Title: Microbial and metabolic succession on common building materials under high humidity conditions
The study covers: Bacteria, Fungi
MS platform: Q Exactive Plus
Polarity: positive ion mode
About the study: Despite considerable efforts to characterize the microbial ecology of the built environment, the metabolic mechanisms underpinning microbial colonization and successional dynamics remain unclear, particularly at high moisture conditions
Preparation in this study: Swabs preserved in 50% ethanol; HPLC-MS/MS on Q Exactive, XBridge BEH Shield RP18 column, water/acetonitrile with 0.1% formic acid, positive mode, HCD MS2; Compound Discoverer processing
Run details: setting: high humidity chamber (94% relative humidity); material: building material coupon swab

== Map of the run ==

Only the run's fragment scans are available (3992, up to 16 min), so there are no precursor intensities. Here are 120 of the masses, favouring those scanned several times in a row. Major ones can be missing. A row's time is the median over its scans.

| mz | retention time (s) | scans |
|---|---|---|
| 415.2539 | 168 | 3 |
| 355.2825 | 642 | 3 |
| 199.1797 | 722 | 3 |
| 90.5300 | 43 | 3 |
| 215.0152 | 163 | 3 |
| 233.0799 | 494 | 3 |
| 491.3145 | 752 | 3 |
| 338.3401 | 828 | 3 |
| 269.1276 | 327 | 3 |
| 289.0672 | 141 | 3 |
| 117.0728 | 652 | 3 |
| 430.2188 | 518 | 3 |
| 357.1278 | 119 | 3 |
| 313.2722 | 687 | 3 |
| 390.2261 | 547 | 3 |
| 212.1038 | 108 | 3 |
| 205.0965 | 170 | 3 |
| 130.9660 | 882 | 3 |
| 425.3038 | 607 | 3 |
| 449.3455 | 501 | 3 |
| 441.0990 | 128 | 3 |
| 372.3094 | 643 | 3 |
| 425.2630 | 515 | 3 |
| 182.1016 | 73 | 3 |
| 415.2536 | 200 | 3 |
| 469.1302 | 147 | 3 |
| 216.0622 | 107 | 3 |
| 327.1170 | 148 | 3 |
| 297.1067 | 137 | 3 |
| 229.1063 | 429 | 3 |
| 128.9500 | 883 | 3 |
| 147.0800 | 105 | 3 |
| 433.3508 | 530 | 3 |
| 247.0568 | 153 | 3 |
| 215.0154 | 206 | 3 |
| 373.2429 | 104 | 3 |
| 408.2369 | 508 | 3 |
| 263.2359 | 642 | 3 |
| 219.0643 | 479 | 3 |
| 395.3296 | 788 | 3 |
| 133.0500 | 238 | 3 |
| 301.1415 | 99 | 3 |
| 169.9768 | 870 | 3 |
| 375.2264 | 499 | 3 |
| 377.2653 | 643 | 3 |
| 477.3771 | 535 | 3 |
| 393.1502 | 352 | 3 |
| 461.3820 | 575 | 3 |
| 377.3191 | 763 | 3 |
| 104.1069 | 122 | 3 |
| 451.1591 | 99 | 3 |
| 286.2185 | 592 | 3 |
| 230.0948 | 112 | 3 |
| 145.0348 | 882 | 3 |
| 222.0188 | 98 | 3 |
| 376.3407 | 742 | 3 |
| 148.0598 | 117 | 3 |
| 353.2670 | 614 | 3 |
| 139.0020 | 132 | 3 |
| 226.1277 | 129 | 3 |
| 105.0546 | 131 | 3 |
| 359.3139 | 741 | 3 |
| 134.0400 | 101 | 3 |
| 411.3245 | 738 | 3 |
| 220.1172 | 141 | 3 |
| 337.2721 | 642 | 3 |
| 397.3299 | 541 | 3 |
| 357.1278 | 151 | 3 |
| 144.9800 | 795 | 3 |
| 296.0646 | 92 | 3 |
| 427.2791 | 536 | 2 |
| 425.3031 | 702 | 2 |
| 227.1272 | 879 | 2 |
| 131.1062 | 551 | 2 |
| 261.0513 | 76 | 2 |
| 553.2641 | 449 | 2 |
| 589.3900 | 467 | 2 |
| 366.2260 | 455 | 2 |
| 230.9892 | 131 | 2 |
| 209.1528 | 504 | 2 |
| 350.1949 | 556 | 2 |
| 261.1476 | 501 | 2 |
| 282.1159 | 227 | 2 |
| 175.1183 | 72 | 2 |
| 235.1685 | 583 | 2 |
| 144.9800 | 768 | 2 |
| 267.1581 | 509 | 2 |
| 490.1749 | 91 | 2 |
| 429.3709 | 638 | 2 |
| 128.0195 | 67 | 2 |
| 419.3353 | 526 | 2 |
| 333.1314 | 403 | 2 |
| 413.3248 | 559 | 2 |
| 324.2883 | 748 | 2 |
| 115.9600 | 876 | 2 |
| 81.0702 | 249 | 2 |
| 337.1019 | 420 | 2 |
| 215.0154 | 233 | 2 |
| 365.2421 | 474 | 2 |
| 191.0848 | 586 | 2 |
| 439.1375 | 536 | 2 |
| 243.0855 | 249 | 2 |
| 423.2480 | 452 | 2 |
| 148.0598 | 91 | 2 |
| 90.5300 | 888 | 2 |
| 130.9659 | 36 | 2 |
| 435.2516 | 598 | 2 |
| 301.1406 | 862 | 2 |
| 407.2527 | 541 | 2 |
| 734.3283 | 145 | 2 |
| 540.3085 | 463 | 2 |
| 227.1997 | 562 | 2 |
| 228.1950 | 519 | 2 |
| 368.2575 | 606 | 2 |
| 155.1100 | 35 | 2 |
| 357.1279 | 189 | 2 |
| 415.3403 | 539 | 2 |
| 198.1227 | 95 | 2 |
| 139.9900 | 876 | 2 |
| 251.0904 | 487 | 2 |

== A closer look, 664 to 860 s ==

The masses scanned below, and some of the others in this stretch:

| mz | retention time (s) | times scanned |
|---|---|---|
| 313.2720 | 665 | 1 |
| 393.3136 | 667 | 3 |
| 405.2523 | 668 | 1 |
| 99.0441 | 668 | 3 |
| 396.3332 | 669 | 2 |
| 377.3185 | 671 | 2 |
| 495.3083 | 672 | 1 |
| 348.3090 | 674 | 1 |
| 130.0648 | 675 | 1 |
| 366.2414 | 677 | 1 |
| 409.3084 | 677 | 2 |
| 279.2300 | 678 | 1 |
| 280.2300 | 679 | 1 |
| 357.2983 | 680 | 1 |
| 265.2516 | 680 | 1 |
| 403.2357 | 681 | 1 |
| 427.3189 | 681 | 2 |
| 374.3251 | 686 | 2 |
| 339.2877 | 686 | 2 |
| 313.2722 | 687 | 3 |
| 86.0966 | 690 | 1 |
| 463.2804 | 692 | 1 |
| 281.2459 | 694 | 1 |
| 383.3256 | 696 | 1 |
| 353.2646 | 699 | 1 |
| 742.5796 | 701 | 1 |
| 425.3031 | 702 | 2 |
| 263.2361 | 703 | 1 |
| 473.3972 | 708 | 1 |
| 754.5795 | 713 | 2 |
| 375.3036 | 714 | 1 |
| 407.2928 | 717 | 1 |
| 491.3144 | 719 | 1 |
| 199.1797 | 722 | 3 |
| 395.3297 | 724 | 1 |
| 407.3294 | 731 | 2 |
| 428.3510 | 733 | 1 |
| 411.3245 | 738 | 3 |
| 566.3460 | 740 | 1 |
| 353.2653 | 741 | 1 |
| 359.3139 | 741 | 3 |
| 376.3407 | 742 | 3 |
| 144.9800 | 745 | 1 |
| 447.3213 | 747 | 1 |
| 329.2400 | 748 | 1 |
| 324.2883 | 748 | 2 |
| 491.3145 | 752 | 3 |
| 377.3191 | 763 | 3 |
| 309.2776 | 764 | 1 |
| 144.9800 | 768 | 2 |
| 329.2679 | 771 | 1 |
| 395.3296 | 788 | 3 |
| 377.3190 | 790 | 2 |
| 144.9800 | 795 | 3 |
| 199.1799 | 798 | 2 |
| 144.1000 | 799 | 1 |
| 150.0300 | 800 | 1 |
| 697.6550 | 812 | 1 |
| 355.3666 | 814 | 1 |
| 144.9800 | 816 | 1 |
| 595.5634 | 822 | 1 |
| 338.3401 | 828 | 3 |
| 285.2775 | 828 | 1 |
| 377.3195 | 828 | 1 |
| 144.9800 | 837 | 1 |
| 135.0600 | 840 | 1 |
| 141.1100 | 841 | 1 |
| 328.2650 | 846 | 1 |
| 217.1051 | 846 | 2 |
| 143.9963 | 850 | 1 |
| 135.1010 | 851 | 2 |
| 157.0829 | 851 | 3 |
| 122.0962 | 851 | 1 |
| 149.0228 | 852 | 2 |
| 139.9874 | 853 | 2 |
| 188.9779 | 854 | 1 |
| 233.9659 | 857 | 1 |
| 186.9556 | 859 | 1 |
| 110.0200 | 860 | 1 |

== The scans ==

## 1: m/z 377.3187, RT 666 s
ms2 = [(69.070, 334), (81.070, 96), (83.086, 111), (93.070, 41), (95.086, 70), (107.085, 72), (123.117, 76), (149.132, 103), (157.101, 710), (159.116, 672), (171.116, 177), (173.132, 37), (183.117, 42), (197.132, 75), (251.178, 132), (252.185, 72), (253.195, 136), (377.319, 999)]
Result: Ion formula C28H41+; adduct and structure open. Confidence 0.99.
Annotated peaks:
  m/z 377.319 C28H41+ precursor
  m/z 253.195 C19H25+
  m/z 197.132 C15H17+
  m/z 183.117 C14H15+
  m/z 173.132 C13H17+
  m/z 171.116 C13H15+
  m/z 159.116 C12H15+
  m/z 157.101 C12H13+
  m/z 149.132 C11H17+
  m/z 123.117 C9H15+
  m/z 107.085 C8H11+
  m/z 95.086 C7H11+
  m/z 93.070 C7H9+
  m/z 83.086 C6H11+
  m/z 81.070 C6H9+
  m/z 69.070 C5H9+
Structure candidates for C28H44O2 [M+H-2H2O]+, most likely first:
  CC1=C(C=CC2=CCCC3(C)C2CCC3C(C)C=CC(C)C(C)C)CC(O)CC1O 6%
  CC(C)C(C)C=CC(C)C1CCC2C3=C(CCC21C)C1(C)CCC(O)CC1(O)C=C3 (in silico) 5%
  other 89%

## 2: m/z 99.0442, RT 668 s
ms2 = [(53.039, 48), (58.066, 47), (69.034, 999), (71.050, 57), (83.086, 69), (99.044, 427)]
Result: Ion formula C5H7O2+; adduct and structure open. Confidence 0.99.
Annotated peaks:
  m/z 99.044 C5H7O2+ precursor
  m/z 71.050 C4H7O+
  m/z 69.034 C4H5O+
  m/z 53.039 C4H5+

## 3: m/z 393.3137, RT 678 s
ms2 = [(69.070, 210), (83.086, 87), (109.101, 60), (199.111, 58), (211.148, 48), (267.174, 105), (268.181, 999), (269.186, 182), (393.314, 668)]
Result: Ion formula C28H41O+; adduct and structure open. Confidence 0.95.
Annotated peaks:
  m/z 393.314 C28H41O+ precursor
  m/z 268.181 C19H24O+•
  m/z 267.174 C19H23O+
  m/z 211.148 C16H19+
  m/z 199.111 C14H15O+
  m/z 109.101 C8H13+
  m/z 83.086 C6H11+
  m/z 69.070 C5H9+

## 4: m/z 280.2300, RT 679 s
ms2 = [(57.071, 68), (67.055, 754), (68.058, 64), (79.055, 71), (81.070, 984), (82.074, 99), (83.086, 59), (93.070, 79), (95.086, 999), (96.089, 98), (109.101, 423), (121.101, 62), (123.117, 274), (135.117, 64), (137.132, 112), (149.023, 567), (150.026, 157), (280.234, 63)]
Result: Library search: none. No confident formula. Fragments with one fitting formula: 79.055 C6H7+, 67.055 C5H7+, 57.071 C4H9+.

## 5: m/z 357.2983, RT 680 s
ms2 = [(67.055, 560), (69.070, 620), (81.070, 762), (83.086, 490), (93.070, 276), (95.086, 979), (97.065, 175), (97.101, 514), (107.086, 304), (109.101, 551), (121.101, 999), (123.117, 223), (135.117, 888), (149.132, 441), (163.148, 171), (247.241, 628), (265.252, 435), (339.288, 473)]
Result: Ion formula C21H41O4+; adduct and structure open. Confidence 1.00. Likely class: Glycerolipids.
Annotated peaks:
  m/z 339.288 C21H39O3+
  m/z 265.252 C18H33O+
  m/z 247.241 C18H31+
  m/z 163.148 C12H19+
  m/z 149.132 C11H17+
  m/z 135.117 C10H15+
  m/z 123.117 C9H15+
  m/z 121.101 C9H13+
  m/z 109.101 C8H13+
  m/z 107.086 C8H11+
  m/z 97.101 C7H13+
  m/z 97.065 C6H9O+
  m/z 95.086 C7H11+
  m/z 93.070 C7H9+
  m/z 83.086 C6H11+
  m/z 81.070 C6H9+
  m/z 69.070 C5H9+
  m/z 67.055 C5H7+

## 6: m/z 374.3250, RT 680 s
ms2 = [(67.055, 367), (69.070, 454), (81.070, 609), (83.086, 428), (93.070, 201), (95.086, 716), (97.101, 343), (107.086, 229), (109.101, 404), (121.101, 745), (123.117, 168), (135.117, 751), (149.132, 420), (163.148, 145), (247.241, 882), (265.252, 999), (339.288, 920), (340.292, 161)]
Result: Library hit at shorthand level: MG 18:1 | C21H40O4 | [M+NH4]+. Double-bond position and branching are not determined. (monoacylglycerol).
Annotated peaks:
  m/z 339.288 C21H39O3+
  m/z 265.252 C18H33O+
  m/z 247.241 C18H31+
  m/z 163.148 C12H19+
  m/z 149.132 C11H17+
  m/z 135.117 C10H15+
  m/z 123.117 C9H15+
  m/z 121.101 C9H13+
  m/z 109.101 C8H13+
  m/z 107.086 C8H11+
  m/z 97.101 C7H13+
  m/z 95.086 C7H11+
  m/z 93.070 C7H9+
  m/z 83.086 C6H11+
  m/z 81.070 C6H9+

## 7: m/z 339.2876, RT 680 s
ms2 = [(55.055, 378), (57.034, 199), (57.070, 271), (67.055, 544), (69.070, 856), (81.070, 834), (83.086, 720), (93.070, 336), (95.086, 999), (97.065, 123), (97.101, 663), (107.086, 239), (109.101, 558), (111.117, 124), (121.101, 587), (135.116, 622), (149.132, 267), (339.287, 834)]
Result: Appears at about the same time as scan 6, and the two masses fit one molecule, C21H40O4, as [M+NH4]+ there and [M+H-H2O]+ here. The ion is then C21H39O3+.
Annotated peaks:
  m/z 339.287 C21H39O3+ precursor
  m/z 149.132 C11H17+
  m/z 135.116 C10H15+
  m/z 121.101 C9H13+
  m/z 111.117 C8H15+
  m/z 109.101 C8H13+
  m/z 107.086 C8H11+
  m/z 97.101 C7H13+
  m/z 97.065 C6H9O+
  m/z 95.086 C7H11+
  m/z 93.070 C7H9+
  m/z 83.086 C6H11+
  m/z 81.070 C6H9+
  m/z 69.070 C5H9+
  m/z 67.055 C5H7+
  m/z 57.070 C4H9+
  m/z 57.034 C3H5O+
  m/z 55.055 C4H7+

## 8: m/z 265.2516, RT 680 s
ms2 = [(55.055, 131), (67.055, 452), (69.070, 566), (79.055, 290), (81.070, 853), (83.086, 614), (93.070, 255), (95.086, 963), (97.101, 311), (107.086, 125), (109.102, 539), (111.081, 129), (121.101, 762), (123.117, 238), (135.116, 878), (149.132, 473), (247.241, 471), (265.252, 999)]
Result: Ion formula C18H33O+; adduct and structure open. Confidence 1.00. Likely class: Fatty Acyls.
Annotated peaks:
  m/z 265.252 C18H33O+ precursor
  m/z 247.241 C18H31+
  m/z 149.132 C11H17+
  m/z 135.116 C10H15+
  m/z 123.117 C9H15+
  m/z 121.101 C9H13+
  m/z 111.081 C7H11O+
  m/z 109.102 C8H13+
  m/z 107.086 C8H11+
  m/z 97.101 C7H13+
  m/z 95.086 C7H11+
  m/z 93.070 C7H9+
  m/z 83.086 C6H11+
  m/z 81.070 C6H9+
  m/z 79.055 C6H7+
  m/z 69.070 C5H9+
  m/z 67.055 C5H7+
  m/z 55.055 C4H7+

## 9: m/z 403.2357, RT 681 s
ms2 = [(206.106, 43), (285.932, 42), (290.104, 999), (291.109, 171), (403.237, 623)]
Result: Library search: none. Formula candidates: C26H31N2O2+ 0.24.

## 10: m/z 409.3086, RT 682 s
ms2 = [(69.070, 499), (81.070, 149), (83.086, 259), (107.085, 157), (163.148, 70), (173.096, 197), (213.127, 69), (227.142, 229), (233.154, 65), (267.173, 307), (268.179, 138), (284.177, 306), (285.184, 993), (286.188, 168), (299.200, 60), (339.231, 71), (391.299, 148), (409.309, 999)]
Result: Ion formula C28H41O2+; adduct and structure open. Confidence 0.99.
Annotated peaks:
  m/z 409.309 C28H41O2+ precursor
  m/z 391.299 C28H39O+
  m/z 339.231 C23H31O2+
  m/z 299.200 C20H27O2+
  m/z 285.184 C19H25O2+
  m/z 284.177 C19H24O2+•
  m/z 267.173 C19H23O+
  m/z 233.154 C15H21O2+
  m/z 227.142 C16H19O+
  m/z 213.127 C15H17O+
  m/z 173.096 C12H13O+
  m/z 163.148 C12H19+
  m/z 107.085 C8H11+
  m/z 83.086 C6H11+
  m/z 81.070 C6H9+
  m/z 69.070 C5H9+

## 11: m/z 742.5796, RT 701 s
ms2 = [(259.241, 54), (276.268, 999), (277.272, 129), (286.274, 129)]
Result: Probably HexCer 36:2;O3, C42H79NO9, as [M+H]+. Confidence 0.89.
Annotated peaks:
  m/z 286.274 C17H36NO2+
  m/z 276.268 C19H34N+
  m/z 259.241 C19H31+

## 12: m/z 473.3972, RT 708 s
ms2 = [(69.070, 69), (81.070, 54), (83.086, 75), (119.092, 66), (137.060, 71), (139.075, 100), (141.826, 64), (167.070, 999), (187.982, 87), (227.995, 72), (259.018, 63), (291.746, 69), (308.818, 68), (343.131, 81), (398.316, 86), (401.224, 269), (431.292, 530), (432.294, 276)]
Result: Ion formula C31H53O3+; adduct and structure open. Confidence 0.93.
Annotated peaks:
  m/z 167.070 C9H11O3+
  m/z 139.075 C8H11O2+
  m/z 137.060 C8H9O2+
  m/z 83.086 C6H11+
  m/z 81.070 C6H9+
  m/z 69.070 C5H9+
Structure candidates for C31H52O3 [M+H]+, most likely first:
  alpha-TOCHOPHERYL ACETATE, CC(=O)Oc1c(C)c(C)c2c(c1C)CCC(C)(CCCC(C)CCCC(C)CCCC(C)C)O2 29%
  other 71%

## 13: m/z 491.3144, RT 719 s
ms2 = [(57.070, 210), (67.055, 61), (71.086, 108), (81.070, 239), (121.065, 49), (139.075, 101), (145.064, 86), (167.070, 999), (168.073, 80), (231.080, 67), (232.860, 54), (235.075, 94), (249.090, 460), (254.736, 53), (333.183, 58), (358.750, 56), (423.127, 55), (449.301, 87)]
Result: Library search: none. Formula candidates: C32H43O4+ 0.63. Assuming C32H43O4+: assigned product ions: 249.090 C17H13O2+, 235.075 C16H11O2+, 231.080 C17H11O+, 167.070 C9H11O3+, 145.064 C10H9O+, 139.075 C8H11O2+, 121.065 C8H9O+, 81.070 C6H9+, 71.086 C5H11+, 67.055 C5H7+, 57.070 C4H9+.

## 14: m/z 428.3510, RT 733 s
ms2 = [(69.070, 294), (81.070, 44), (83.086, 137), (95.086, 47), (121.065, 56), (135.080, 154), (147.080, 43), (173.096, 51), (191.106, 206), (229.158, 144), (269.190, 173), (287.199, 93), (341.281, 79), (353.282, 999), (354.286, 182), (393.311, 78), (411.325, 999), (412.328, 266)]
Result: C28H46NO2+; most likely C28H42O2 as [M+NH4]+. No structure assigned. Confidence 0.97.
Annotated peaks:
  m/z 411.325 C28H43O2+
  m/z 287.199 C19H27O2+
  m/z 269.190 C19H25O+
  m/z 229.158 C16H21O+
  m/z 191.106 C12H15O2+
  m/z 173.096 C12H13O+
  m/z 147.080 C10H11O+
  m/z 135.080 C9H11O+
  m/z 121.065 C8H9O+
  m/z 95.086 C7H11+
  m/z 83.086 C6H11+
  m/z 81.070 C6H9+
  m/z 69.070 C5H9+
Structure candidates for C28H42O2 [M+NH4]+, most likely first:
  CC(C)C(C)C=CC(C)C1CCC2C3=C(CCC21C)C1(C)CCC(O)CC1=CC3=O 11%
  CC(C)C(C)C=CC(C)C1CC(=O)C2=C3CCC4CC(=O)CCC4(C)C3CCC21C 4%
  other 85%

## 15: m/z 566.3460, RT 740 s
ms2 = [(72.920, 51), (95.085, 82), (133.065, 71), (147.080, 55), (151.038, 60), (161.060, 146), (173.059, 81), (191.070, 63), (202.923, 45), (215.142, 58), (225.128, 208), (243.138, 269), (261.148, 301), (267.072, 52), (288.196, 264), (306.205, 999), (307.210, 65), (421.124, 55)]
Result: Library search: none. Formula candidates: C34H48NO6+ 0.67. Assuming C34H48NO6+: assigned product ions: 288.196 C18H26NO2+, 261.148 C16H21O3+, 243.138 C16H19O2+, 225.128 C16H17O+, 215.142 C15H19O+, 191.070 C11H11O3+, 173.059 C11H9O2+, 161.060 C10H9O2+, 151.038 C8H7O3+, 147.080 C10H11O+, 133.065 C9H9O+, 95.085 C7H11+.

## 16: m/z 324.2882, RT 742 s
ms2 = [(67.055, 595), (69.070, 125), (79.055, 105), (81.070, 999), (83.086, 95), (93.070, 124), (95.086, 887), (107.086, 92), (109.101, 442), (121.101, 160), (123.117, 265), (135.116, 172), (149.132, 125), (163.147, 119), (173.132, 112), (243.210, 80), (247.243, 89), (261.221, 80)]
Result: Ion formula C20H38NO2+; adduct and structure open. Confidence 1.00. Likely class: Fatty Acyls.
Annotated peaks:
  m/z 261.221 C18H29O+
  m/z 247.243 C18H31+
  m/z 243.210 C18H27+
  m/z 173.132 C13H17+
  m/z 163.147 C12H19+
  m/z 149.132 C11H17+
  m/z 135.116 C10H15+
  m/z 123.117 C9H15+
  m/z 121.101 C9H13+
  m/z 109.101 C8H13+
  m/z 107.086 C8H11+
  m/z 95.086 C7H11+
  m/z 93.070 C7H9+
  m/z 83.086 C6H11+
  m/z 81.070 C6H9+
  m/z 79.055 C6H7+
  m/z 69.070 C5H9+
  m/z 67.055 C5H7+

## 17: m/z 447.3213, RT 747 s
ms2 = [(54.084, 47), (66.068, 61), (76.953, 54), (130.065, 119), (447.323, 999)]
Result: Ion formula C29H44NaO2+; adduct and structure open. Another ion of the same compound would help confirm this.

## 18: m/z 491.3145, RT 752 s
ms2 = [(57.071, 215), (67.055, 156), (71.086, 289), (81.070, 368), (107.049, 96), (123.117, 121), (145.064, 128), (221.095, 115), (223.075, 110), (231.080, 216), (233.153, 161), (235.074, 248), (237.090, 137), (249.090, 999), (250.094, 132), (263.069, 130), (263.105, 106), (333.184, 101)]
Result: Ion formula probably C32H43O4+. Confidence 0.69.
Annotated peaks:
  m/z 333.184 C23H25O2+
  m/z 263.105 C18H15O2+
  m/z 263.069 C17H11O3+
  m/z 249.090 C17H13O2+
  m/z 237.090 C16H13O2+
  m/z 235.074 C16H11O2+
  m/z 233.153 C15H21O2+
  m/z 231.080 C17H11O+
  m/z 223.075 C15H11O2+
  m/z 221.095 C16H13O+
  m/z 145.064 C10H9O+
  m/z 123.117 C9H15+
  m/z 107.049 C7H7O+
  m/z 81.070 C6H9+
  m/z 71.086 C5H11+
  m/z 67.055 C5H7+
  m/z 57.071 C4H9+

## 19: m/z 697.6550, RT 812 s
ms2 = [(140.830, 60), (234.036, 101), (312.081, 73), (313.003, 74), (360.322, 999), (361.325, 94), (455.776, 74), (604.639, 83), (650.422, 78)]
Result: Ion formula C44H86N2NaO2+; adduct and structure open. Another ion of the same compound would help confirm this. Confidence 0.97.
Annotated peaks:
  m/z 604.639 C41H82NO+
  m/z 360.322 C22H43NNaO+

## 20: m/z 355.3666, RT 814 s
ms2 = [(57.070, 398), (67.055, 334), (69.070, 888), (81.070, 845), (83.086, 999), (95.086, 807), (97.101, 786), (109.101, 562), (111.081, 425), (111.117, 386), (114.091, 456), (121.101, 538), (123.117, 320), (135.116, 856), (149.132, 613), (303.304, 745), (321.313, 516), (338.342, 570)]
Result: Tentatively the lipid FA 22:1 amide (C22H43NO, [M+NH4]+). Confidence 0.60.
Annotated peaks:
  m/z 338.342 C22H44NO+
  m/z 149.132 C11H17+
  m/z 135.116 C10H15+
  m/z 123.117 C9H15+
  m/z 121.101 C9H13+
  m/z 114.091 C6H12NO+
  m/z 111.117 C8H15+
  m/z 111.081 C7H11O+
  m/z 109.101 C8H13+
  m/z 97.101 C7H13+
  m/z 95.086 C7H11+
  m/z 83.086 C6H11+
  m/z 81.070 C6H9+
  m/z 69.070 C5H9+
  m/z 67.055 C5H7+
  m/z 57.070 C4H9+

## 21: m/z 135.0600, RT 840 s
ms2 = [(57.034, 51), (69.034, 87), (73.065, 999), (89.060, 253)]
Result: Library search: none. No confident formula. Fragments with one fitting formula: 73.065 C4H9O+, 57.034 C3H5O+.

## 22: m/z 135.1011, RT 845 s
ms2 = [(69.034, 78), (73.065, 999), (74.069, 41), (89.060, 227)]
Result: Likely 2-(2-Ethoxyethoxy)ethanol, CCOCCOCCO (C6H14O3, [M+H]+). Confidence 0.80. Likely class: Organooxygen compounds.
Annotated peaks:
  m/z 89.060 C4H9O2+
  m/z 73.065 C4H9O+ from *CCOCC
  m/z 69.034 C4H5O+
Structure candidates for C6H14O3 [M+H]+, most likely first:
  2-(2-Ethoxyethoxy)ethanol, CCOCCOCCO 80%
  other 20%

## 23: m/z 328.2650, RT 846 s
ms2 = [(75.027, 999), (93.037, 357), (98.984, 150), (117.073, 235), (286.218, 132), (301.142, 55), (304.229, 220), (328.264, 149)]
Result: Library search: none. Formula candidates: C19H38NOS+ 0.12.

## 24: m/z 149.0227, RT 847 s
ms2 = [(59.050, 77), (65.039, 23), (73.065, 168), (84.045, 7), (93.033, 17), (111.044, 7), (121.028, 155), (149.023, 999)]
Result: Ion formula C8H5O3+; adduct and structure open.

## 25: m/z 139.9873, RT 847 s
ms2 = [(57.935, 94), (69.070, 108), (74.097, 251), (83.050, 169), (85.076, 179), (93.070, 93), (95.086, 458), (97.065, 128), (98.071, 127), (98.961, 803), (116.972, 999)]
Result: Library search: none. No confident formula.

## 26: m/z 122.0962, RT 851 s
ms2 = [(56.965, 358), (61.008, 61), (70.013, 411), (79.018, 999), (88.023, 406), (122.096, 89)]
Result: Ion formula probably C8H12N+. This spectrum alone may not be enough to confirm it. Some main peaks are unassigned, so the spectrum may be mixed.

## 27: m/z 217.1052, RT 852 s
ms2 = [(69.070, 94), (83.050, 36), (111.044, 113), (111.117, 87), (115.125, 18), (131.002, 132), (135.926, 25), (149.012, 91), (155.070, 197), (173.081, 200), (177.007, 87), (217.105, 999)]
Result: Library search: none. No confident formula. Fragments with one fitting formula: 111.044 C6H7O2+.

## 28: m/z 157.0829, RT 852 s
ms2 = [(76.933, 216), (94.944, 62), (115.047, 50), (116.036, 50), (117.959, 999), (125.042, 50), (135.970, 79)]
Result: Ion formula C6H14NaO3+; adduct and structure open. Another ion of the same compound would help confirm this. Some main peaks are unassigned, so the spectrum may be mixed.

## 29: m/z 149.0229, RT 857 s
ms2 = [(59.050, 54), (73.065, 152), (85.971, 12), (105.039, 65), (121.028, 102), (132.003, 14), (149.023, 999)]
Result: Ion formula C8H5O3+; adduct and structure open. A better scan would help confirm this.

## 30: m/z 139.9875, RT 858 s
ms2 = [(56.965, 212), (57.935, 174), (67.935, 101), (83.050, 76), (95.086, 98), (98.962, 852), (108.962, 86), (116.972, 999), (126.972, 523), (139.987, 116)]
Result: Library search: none. No confident formula.

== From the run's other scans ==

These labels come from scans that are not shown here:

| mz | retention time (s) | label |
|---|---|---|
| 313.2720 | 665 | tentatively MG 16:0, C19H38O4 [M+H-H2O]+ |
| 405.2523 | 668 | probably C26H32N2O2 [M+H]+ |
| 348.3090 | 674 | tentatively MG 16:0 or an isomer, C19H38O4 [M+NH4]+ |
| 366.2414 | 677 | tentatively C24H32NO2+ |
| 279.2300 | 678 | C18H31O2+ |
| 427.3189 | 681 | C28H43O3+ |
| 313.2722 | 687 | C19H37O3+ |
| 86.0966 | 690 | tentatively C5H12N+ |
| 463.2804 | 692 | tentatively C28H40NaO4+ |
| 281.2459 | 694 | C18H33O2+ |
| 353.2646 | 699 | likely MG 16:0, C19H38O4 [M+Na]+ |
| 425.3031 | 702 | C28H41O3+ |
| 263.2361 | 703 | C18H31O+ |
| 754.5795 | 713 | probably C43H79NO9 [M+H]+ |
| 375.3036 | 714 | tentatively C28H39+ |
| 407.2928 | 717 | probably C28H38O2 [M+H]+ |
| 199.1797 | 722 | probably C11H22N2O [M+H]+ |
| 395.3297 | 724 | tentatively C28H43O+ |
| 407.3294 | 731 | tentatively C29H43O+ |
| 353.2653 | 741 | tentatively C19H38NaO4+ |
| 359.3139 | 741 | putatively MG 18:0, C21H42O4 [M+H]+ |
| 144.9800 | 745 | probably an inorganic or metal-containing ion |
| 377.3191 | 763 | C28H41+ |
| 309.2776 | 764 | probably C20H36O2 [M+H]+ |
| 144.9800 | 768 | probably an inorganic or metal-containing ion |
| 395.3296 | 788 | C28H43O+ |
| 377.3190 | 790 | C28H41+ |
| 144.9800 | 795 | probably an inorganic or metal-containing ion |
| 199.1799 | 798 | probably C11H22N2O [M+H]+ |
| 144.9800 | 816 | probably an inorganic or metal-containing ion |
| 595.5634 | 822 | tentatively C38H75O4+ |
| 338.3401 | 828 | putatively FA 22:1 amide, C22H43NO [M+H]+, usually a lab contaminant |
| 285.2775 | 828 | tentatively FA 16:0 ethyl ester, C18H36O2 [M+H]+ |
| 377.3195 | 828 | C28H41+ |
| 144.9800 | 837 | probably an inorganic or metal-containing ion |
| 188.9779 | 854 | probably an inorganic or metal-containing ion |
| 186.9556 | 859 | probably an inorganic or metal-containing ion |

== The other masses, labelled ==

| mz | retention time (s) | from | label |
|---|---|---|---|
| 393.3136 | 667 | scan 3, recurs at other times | C28H41O+ (perhaps background, or a peak's tail) |
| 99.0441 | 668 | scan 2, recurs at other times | C5H7O2+ (perhaps background, or a peak's tail) |
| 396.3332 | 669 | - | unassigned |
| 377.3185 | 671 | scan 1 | C28H41+ |
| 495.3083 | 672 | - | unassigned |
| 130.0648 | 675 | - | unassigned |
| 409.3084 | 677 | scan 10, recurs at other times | C28H41O2+ (perhaps background, or a peak's tail) |
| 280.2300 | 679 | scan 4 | unassigned |
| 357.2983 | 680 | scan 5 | C21H41O4+ |
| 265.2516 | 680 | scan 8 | C18H33O+ |
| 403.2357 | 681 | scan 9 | unassigned |
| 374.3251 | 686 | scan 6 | putatively MG 18:1, C21H40O4 [M+NH4]+ |
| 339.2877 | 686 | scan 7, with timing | probably [M+H-H2O]+ of the molecule that gives 374.3251 (putatively MG 18:1) |
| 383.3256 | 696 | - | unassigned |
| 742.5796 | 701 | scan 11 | likely HexCer 36:2;O3, C42H79NO9 [M+H]+ |
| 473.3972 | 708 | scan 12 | C31H53O3+ |
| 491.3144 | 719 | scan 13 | unassigned |
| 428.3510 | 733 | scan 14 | probably C28H42O2 [M+NH4]+ |
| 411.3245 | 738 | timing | probably [M+H]+ of the molecule that gives 428.3510 (C28H42O2) |
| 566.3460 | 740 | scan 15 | unassigned |
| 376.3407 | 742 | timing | probably [M+NH4]+ of the molecule that gives 359.3139 (putatively MG 18:0) |
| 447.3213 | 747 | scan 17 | probably C29H44NaO2+ |
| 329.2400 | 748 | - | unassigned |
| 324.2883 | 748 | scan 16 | C20H38NO2+ |
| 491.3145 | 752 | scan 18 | tentatively C32H43O4+ |
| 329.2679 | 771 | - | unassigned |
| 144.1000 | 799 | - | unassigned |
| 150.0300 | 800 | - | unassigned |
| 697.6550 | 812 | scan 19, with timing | probably [2M+Na]+ of the molecule that gives 355.3666 (tentatively FA 22:1 amide), usually a lab contaminant |
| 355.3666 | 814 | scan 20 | tentatively FA 22:1 amide, C22H43NO [M+NH4]+, usually a lab contaminant |
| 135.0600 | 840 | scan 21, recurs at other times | unassigned (perhaps background, or a peak's tail) |
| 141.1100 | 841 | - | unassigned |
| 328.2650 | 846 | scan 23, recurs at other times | unassigned (perhaps background, or a peak's tail) |
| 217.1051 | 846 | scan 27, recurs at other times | unassigned (perhaps background, or a peak's tail) |
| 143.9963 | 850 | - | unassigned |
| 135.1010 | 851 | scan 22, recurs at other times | likely 2-(2-Ethoxyethoxy)ethanol, C6H14O3 [M+H]+, usually a lab contaminant (perhaps background, or a peak's tail) |
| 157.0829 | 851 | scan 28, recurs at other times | probably C6H14NaO3+ (the spectrum may be mixed) (perhaps background, or a peak's tail) |
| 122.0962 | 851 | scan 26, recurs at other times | tentatively C8H12N+ (the spectrum may be mixed) (perhaps background, or a peak's tail) |
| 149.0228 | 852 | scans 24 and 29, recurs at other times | probably C8H5O3+ (perhaps background, or a peak's tail) |
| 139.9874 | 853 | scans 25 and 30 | unassigned |
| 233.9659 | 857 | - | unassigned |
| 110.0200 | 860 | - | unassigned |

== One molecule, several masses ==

- At 686 s, 2 masses probably come from one molecule, putatively MG 18:1 (C21H40O4): 374.3251 [M+NH4]+ and 339.2877 [M+H-H2O]+.
- At 733 s, 2 masses probably come from one molecule, C28H42O2: 428.3510 [M+NH4]+ and 411.3245 [M+H]+.
- At 741 s, 2 masses probably come from one molecule, putatively MG 18:0 (C21H42O4): 359.3139 [M+H]+ and 376.3407 [M+NH4]+.
- At 814 s, 2 masses probably come from one molecule, tentatively FA 22:1 amide (C22H43NO), usually a lab contaminant: 355.3666 [M+NH4]+ and 697.6550 [2M+Na]+.